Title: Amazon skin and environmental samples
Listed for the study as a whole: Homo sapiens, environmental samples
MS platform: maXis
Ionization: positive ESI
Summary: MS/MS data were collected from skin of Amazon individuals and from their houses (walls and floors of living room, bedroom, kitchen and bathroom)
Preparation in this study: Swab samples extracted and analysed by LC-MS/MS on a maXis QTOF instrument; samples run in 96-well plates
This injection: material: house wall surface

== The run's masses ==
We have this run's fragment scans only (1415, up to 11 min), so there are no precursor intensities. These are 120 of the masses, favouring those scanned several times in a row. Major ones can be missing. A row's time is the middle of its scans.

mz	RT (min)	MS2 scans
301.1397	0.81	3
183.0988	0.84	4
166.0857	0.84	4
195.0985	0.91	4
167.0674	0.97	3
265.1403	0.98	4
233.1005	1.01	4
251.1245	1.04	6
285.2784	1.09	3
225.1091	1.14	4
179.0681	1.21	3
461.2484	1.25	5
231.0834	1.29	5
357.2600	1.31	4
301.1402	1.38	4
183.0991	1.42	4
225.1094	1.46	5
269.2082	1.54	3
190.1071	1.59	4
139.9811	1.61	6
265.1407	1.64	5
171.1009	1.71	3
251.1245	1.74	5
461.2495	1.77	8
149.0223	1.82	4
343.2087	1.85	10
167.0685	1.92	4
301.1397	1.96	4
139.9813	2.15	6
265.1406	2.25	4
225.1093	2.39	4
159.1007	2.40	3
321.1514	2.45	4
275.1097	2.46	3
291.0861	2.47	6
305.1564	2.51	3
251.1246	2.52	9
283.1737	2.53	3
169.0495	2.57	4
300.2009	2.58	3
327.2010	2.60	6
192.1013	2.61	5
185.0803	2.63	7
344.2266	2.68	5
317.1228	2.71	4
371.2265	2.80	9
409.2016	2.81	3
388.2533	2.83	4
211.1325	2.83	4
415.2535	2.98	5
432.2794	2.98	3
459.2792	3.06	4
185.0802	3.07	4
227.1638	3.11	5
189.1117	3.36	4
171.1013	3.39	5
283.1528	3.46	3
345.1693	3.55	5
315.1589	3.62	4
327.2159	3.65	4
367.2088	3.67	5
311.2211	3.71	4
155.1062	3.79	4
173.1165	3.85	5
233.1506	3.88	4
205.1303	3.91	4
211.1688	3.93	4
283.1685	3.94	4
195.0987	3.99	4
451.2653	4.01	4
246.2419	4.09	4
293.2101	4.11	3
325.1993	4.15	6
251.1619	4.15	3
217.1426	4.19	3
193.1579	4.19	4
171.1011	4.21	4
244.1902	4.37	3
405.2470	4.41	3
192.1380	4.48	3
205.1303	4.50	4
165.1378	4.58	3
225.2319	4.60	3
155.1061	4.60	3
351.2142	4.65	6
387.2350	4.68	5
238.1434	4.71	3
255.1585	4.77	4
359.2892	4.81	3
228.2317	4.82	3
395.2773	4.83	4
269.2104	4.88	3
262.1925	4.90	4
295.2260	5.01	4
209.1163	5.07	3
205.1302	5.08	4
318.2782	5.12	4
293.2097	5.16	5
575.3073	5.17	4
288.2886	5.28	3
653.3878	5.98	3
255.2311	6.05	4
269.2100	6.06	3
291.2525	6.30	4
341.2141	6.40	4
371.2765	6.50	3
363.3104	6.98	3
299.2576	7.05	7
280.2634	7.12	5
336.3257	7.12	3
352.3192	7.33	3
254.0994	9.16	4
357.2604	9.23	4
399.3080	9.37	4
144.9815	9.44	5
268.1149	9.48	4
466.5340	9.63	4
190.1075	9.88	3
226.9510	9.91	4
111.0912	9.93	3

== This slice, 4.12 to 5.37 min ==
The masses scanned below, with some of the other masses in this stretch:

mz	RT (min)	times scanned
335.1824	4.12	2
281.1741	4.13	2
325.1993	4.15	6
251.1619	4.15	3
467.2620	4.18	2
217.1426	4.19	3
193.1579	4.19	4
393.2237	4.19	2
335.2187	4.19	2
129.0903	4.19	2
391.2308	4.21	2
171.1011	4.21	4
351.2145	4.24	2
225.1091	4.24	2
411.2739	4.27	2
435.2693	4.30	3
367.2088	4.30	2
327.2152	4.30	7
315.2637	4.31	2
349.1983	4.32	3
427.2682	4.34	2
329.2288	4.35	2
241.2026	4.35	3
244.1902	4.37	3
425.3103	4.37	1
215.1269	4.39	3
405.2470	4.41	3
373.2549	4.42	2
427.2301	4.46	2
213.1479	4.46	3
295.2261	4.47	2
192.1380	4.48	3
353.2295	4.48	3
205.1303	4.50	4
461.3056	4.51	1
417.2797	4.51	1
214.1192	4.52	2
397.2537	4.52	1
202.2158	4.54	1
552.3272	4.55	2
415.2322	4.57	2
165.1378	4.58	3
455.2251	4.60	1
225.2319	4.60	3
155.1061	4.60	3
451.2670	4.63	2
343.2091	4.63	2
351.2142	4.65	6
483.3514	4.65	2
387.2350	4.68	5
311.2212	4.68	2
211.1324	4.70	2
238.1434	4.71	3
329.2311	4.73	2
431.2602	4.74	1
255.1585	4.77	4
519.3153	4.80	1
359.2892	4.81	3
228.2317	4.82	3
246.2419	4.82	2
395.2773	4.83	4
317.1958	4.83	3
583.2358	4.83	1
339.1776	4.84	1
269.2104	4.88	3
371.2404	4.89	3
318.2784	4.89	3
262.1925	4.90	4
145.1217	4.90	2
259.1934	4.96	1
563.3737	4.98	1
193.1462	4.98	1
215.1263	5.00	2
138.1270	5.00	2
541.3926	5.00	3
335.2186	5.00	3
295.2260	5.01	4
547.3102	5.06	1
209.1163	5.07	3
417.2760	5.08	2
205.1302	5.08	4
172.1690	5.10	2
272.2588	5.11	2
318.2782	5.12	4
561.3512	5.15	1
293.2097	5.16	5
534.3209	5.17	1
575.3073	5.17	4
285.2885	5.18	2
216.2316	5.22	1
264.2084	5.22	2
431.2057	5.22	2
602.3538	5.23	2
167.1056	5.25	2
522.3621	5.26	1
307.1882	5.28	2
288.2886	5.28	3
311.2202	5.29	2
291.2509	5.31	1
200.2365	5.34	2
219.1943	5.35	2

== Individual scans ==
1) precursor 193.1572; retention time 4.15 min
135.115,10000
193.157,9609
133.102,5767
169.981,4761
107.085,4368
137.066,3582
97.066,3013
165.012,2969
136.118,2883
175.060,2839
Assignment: Fragments with one fitting formula: 133.102 C10H13+, 107.085 C8H11+. Formula: undetermined. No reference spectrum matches.

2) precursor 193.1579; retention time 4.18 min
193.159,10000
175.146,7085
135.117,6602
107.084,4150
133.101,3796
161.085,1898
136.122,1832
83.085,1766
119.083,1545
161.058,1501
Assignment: Ion formula C13H21O+; adduct and structure open. A better scan would help confirm this.

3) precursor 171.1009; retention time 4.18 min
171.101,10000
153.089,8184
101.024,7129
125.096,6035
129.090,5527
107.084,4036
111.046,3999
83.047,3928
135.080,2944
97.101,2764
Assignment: Best ion formula, uncertain: C9H15O3+.

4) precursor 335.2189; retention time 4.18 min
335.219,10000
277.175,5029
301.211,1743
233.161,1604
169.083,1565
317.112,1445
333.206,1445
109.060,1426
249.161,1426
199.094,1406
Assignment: Tentative formulas, best first: C15H31N2O6+, score 0.27. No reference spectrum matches.

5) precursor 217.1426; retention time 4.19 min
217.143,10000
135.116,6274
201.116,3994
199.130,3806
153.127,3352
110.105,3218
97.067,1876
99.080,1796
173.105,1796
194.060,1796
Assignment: Ion formula C11H21O4+; adduct and structure open. A better scan would help confirm this. Much of the strong signal is not assigned to this ion.

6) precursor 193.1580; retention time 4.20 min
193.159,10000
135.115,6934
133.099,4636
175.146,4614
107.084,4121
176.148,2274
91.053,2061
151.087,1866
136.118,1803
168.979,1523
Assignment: Best ion formula, uncertain: C13H21O+.

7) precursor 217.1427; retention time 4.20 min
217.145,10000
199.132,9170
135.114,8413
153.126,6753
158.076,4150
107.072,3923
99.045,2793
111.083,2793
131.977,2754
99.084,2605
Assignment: Neutral losses: H2O to 199.132, CH2O2 + H2O to 153.126. Fragments with one fitting formula: 99.045 C5H7O2+. Formula: undetermined. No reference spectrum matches.

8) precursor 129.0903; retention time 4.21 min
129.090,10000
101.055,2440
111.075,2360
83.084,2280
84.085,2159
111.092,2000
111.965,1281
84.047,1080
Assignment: Best ion formula, uncertain: C7H13O2+. A better scan would help confirm this.

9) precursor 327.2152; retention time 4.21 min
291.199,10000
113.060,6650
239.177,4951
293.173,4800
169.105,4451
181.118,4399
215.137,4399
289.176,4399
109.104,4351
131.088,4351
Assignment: Best ion formula, uncertain: C18H31O5+. A better scan would help confirm this. Much of the strong signal is not assigned to this ion.

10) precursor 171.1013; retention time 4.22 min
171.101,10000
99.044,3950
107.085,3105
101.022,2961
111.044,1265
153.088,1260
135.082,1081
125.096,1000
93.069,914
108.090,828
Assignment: Ion formula C9H15O3+; adduct and structure open. A better scan would help confirm this.

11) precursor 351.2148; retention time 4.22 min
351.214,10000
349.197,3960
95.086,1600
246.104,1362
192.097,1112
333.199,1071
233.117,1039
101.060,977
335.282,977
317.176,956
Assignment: Best ion formula, uncertain: C20H31O5+. A better scan would help confirm this.

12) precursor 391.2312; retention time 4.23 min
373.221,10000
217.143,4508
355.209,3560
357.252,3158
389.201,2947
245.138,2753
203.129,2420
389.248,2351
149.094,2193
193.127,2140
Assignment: Best ion formula, uncertain: C20H33F2O5+. A better scan would help confirm this.

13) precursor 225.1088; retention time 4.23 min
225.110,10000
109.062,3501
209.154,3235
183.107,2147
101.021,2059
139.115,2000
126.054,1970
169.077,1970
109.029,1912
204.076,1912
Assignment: Best ion formula, uncertain: C10H18NaO4+. Another ion of the same compound would help confirm this. Much of the strong signal is not assigned to this ion.

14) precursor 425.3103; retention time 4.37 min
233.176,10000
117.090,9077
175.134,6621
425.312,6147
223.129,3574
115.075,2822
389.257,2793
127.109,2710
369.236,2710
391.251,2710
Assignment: [M+H]+ of C21H44O8; best candidate, uncertain: PPG (7), CC(O)COC(C)COC(C)COC(C)COC(C)COC(C)COC(C)CO. Much of the strong signal is not assigned to this ion.

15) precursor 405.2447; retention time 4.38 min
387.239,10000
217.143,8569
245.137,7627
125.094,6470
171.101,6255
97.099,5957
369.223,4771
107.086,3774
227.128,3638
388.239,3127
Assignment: Best ion formula, uncertain: C21H35F2O5+. A better scan would help confirm this.

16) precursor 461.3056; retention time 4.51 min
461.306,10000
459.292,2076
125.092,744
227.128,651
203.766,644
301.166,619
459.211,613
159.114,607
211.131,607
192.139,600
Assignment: Formula: undetermined. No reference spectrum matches.

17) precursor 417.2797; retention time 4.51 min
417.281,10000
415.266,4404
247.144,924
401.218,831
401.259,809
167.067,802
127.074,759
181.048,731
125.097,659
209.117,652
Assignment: Fragments with one fitting formula: 125.097 C8H13O+. Formula: undetermined. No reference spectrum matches.

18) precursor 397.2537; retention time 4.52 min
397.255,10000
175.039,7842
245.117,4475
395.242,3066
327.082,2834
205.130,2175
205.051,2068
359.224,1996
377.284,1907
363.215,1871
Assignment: Formula: undetermined. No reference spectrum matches.

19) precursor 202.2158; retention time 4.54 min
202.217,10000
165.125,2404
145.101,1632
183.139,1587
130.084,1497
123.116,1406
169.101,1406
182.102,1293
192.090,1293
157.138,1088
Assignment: Formula: undetermined. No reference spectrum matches.

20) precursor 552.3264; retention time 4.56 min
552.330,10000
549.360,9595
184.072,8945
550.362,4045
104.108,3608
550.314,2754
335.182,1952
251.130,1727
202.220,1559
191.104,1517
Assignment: Best ion formula, uncertain: C26H51NO9P+. A better scan would help confirm this.

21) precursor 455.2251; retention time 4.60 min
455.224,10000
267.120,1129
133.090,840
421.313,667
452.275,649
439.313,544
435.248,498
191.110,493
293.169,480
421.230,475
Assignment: Ion formula C21H36NaO9+; adduct and structure open. Another ion of the same compound would help confirm this.

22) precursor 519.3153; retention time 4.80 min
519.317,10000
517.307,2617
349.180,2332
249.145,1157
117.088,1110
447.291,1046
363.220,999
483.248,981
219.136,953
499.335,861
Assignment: Formula: undetermined. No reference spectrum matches.

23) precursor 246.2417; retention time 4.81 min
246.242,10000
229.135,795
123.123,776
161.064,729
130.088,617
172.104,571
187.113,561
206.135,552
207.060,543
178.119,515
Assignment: Best ion formula, uncertain: C14H32NO2+. This spectrum alone may not be enough to confirm it.

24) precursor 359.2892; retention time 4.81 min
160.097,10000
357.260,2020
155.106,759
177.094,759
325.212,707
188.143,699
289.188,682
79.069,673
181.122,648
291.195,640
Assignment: Tentative formulas, best first: C19H39N2O4+, score 0.13. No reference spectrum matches.

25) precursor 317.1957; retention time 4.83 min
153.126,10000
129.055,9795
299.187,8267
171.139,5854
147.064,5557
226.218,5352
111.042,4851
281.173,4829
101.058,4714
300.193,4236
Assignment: Ion C16H29O6+, likely [M+H]+ of C16H28O6; structure open.

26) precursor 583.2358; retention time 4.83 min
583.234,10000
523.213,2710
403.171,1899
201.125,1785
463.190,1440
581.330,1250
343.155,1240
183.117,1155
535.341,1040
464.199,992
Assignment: Neutral losses: C2H4O2 to 523.213, C6H12O6 to 403.171. Formula: undetermined. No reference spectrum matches.

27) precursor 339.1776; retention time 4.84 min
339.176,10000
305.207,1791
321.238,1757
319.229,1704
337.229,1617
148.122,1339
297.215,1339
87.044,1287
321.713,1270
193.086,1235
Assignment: Comes out with scan 25, and the two masses fit one molecule, C16H28O6, as [M+H]+ there and [M+Na]+ here. So this ion is probably C16H28NaO6+.

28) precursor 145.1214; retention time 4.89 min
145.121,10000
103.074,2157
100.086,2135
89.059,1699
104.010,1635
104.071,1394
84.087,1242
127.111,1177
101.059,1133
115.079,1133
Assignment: Ion formula C8H17O2+; adduct and structure open. A better scan would help confirm this.

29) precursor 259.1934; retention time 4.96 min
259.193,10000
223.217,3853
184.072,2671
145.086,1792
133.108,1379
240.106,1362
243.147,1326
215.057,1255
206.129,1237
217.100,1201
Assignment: Neutral losses: HCl to 223.217. Formula: undetermined. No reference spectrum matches.

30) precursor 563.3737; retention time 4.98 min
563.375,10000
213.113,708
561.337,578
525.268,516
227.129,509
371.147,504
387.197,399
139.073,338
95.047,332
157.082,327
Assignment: Best ion formula, uncertain: C27H56NaO10+. Another ion of the same compound would help confirm this.

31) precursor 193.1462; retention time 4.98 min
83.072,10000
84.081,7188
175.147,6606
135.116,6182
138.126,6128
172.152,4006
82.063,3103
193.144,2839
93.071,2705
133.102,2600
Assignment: Fragments with one fitting formula: 133.102 C10H13+, 84.081 C5H10N+. Formula: undetermined. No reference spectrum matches.

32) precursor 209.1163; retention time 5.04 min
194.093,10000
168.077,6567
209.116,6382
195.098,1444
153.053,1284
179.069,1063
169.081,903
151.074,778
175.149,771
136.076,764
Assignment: Ion formula C12H17O3+; adduct and structure open. A better scan would help confirm this. Confidence 0.95.
Ranked candidates for C12H16O3 [M+H]+: Elemicin, C=CCc1cc(OC)c(OC)c(OC)c1, p=0.19; Isoelemicin, CC=Cc1cc(OC)c(OC)c(OC)c1, p=0.14; alpha-Asarone, CC=Cc1cc(OC)c(OC)cc1OC, p=0.10; 2,4-dimethoxy-3-methyl-6-prop-2-enylphenol, C=CCc1cc(OC)c(C)c(OC)c1O, p=0.03; 1,3,5-trimethoxy-2-prop-2-enylbenzene, C=CCc1c(OC)cc(OC)cc1OC, p=0.03; not listed, p=0.51
Fragment ions: 151.074 C9H11O2+ loss of C3H6O; 168.077 C9H12O3+•; 194.093 C11H14O3+•; 209.116 C12H17O3+ (precursor)

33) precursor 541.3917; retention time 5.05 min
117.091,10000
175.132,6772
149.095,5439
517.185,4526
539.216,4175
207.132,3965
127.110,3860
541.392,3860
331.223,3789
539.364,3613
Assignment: Best ion formula, uncertain: C27H57O10+. A better scan would help confirm this. Much of the strong signal is not assigned to this ion.

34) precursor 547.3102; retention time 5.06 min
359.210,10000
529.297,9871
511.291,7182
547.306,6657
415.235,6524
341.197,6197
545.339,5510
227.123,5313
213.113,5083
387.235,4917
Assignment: Neutral losses: H2O to 529.297, 2 H2O to 511.291. Formula: undetermined. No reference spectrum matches.

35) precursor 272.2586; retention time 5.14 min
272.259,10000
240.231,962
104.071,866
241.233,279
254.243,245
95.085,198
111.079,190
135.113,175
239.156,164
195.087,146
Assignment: Ion C16H34NO2+, likely [M+H]+ of C16H33NO2; structure open. Confidence 0.90.
Fragment ions: 95.085 C7H11+; 104.071 C4H10NO2+; 240.231 C15H30NO+ loss of CH4O; 272.259 C16H34NO2+ (precursor)

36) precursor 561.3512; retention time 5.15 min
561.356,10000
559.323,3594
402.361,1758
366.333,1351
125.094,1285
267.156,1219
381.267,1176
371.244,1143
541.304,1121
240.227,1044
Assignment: Formula: undetermined. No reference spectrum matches.

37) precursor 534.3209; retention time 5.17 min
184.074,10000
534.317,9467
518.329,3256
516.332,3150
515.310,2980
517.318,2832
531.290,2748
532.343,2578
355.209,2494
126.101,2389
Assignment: Formula: undetermined. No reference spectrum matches.

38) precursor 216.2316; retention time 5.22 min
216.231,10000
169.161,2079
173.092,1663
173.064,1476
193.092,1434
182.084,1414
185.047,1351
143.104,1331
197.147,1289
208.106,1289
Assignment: Formula: undetermined. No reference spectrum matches.

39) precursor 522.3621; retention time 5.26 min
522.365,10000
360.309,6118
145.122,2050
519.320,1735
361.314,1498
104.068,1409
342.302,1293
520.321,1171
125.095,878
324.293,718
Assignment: Neutral losses: C6H10O5 to 360.309. Formula: undetermined. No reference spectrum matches.

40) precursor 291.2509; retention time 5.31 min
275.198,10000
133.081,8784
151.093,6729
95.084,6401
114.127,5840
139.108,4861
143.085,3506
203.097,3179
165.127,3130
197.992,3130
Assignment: Fragments with one fitting formula: 114.127 C7H16N+. Formula: undetermined. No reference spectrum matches.

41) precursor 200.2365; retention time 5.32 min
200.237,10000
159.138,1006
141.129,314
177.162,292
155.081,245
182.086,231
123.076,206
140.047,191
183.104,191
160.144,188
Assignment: Best ion formula, uncertain: C13H30N+. A better scan would help confirm this.

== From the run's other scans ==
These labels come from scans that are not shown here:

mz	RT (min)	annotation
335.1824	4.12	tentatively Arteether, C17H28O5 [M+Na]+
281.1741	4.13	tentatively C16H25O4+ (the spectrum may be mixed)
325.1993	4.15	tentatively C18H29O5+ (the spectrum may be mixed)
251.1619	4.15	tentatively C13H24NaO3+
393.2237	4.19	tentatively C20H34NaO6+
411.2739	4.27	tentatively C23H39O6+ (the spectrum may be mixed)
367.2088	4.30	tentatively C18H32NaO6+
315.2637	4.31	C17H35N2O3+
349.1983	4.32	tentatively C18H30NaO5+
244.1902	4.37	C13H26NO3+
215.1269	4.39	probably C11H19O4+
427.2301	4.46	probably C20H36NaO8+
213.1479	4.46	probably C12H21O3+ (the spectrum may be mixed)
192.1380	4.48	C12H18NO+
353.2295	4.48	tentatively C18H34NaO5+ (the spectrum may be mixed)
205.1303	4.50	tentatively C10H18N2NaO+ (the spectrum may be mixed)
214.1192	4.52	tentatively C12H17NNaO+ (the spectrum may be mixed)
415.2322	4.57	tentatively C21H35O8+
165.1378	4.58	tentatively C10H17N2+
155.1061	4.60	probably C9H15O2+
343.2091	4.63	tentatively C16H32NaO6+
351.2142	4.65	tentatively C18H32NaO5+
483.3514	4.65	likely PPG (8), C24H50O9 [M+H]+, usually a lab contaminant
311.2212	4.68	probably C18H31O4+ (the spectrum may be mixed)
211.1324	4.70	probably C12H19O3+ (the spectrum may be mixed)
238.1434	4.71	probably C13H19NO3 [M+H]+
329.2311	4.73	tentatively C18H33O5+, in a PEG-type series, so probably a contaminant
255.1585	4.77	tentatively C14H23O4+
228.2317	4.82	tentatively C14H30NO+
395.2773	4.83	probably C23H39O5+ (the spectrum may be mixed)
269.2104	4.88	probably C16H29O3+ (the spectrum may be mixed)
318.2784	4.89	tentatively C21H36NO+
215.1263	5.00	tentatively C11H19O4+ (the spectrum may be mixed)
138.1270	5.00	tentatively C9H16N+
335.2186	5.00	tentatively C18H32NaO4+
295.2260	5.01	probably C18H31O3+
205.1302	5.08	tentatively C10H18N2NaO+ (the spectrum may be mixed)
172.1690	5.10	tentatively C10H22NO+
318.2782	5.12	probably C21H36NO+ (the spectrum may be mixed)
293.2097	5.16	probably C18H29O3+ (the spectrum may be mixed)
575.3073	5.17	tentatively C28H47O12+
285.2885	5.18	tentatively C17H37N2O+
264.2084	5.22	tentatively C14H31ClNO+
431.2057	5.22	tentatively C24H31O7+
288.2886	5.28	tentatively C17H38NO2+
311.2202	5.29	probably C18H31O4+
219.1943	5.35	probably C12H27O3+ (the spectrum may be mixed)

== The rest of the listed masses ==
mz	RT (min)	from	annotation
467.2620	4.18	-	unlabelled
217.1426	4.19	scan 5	probably C11H21O4+ (the spectrum may be mixed)
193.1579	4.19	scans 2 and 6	probably C13H21O+
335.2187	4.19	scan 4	unlabelled
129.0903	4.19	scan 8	tentatively C7H13O2+
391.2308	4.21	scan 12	tentatively C20H33F2O5+
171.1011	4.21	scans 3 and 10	tentatively C9H15O3+
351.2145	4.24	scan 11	tentatively C20H31O5+
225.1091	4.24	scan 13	tentatively C10H18NaO4+ (the spectrum may be mixed)
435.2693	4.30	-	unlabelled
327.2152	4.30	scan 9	tentatively C18H31O5+ (the spectrum may be mixed)
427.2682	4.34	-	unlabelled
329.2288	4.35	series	likely an ethoxylated polymer, in a series 44.026 Da apart in neutral mass
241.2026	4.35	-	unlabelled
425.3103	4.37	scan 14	tentatively PPG (7), C21H44O8 [M+H]+ (the spectrum may be mixed), usually a lab contaminant
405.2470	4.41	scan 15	tentatively C21H35F2O5+
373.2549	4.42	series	likely an ethoxylated polymer, in a series 44.026 Da apart in neutral mass
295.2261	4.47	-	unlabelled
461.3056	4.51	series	likely an ethoxylated polymer, in a series 44.026 Da apart in neutral mass
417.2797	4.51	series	likely an ethoxylated polymer, in a series 44.026 Da apart in neutral mass
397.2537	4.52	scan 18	unlabelled
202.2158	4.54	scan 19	unlabelled
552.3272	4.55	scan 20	tentatively C26H51NO9P+
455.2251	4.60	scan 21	probably C21H36NaO9+
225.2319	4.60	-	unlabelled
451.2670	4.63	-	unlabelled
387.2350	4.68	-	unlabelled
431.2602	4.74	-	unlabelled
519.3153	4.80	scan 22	unlabelled
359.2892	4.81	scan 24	unlabelled
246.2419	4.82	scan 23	tentatively C14H32NO2+
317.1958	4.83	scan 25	probably C16H28O6 [M+H]+
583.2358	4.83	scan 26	unlabelled
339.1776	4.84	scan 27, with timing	probably [M+Na]+ of the molecule that gives 317.1958 (C16H28O6)
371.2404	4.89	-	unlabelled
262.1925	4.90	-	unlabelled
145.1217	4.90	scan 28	probably C8H17O2+
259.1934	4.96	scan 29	unlabelled
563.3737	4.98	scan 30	tentatively C27H56NaO10+
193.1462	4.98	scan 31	unlabelled
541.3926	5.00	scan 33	tentatively C27H57O10+ (the spectrum may be mixed)
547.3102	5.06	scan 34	unlabelled
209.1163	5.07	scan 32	probably C12H17O3+
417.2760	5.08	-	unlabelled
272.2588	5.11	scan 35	probably C16H33NO2 [M+H]+
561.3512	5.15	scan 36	unlabelled
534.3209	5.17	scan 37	unlabelled
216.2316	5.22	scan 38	unlabelled
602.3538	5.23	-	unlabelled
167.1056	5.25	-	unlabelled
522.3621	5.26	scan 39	unlabelled
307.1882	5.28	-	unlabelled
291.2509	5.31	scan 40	unlabelled
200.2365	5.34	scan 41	tentatively C13H30N+

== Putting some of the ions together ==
- At 4.83 min, 2 masses probably come from one molecule, C16H28O6: 317.1958 [M+H]+ and 339.1776 [M+Na]+.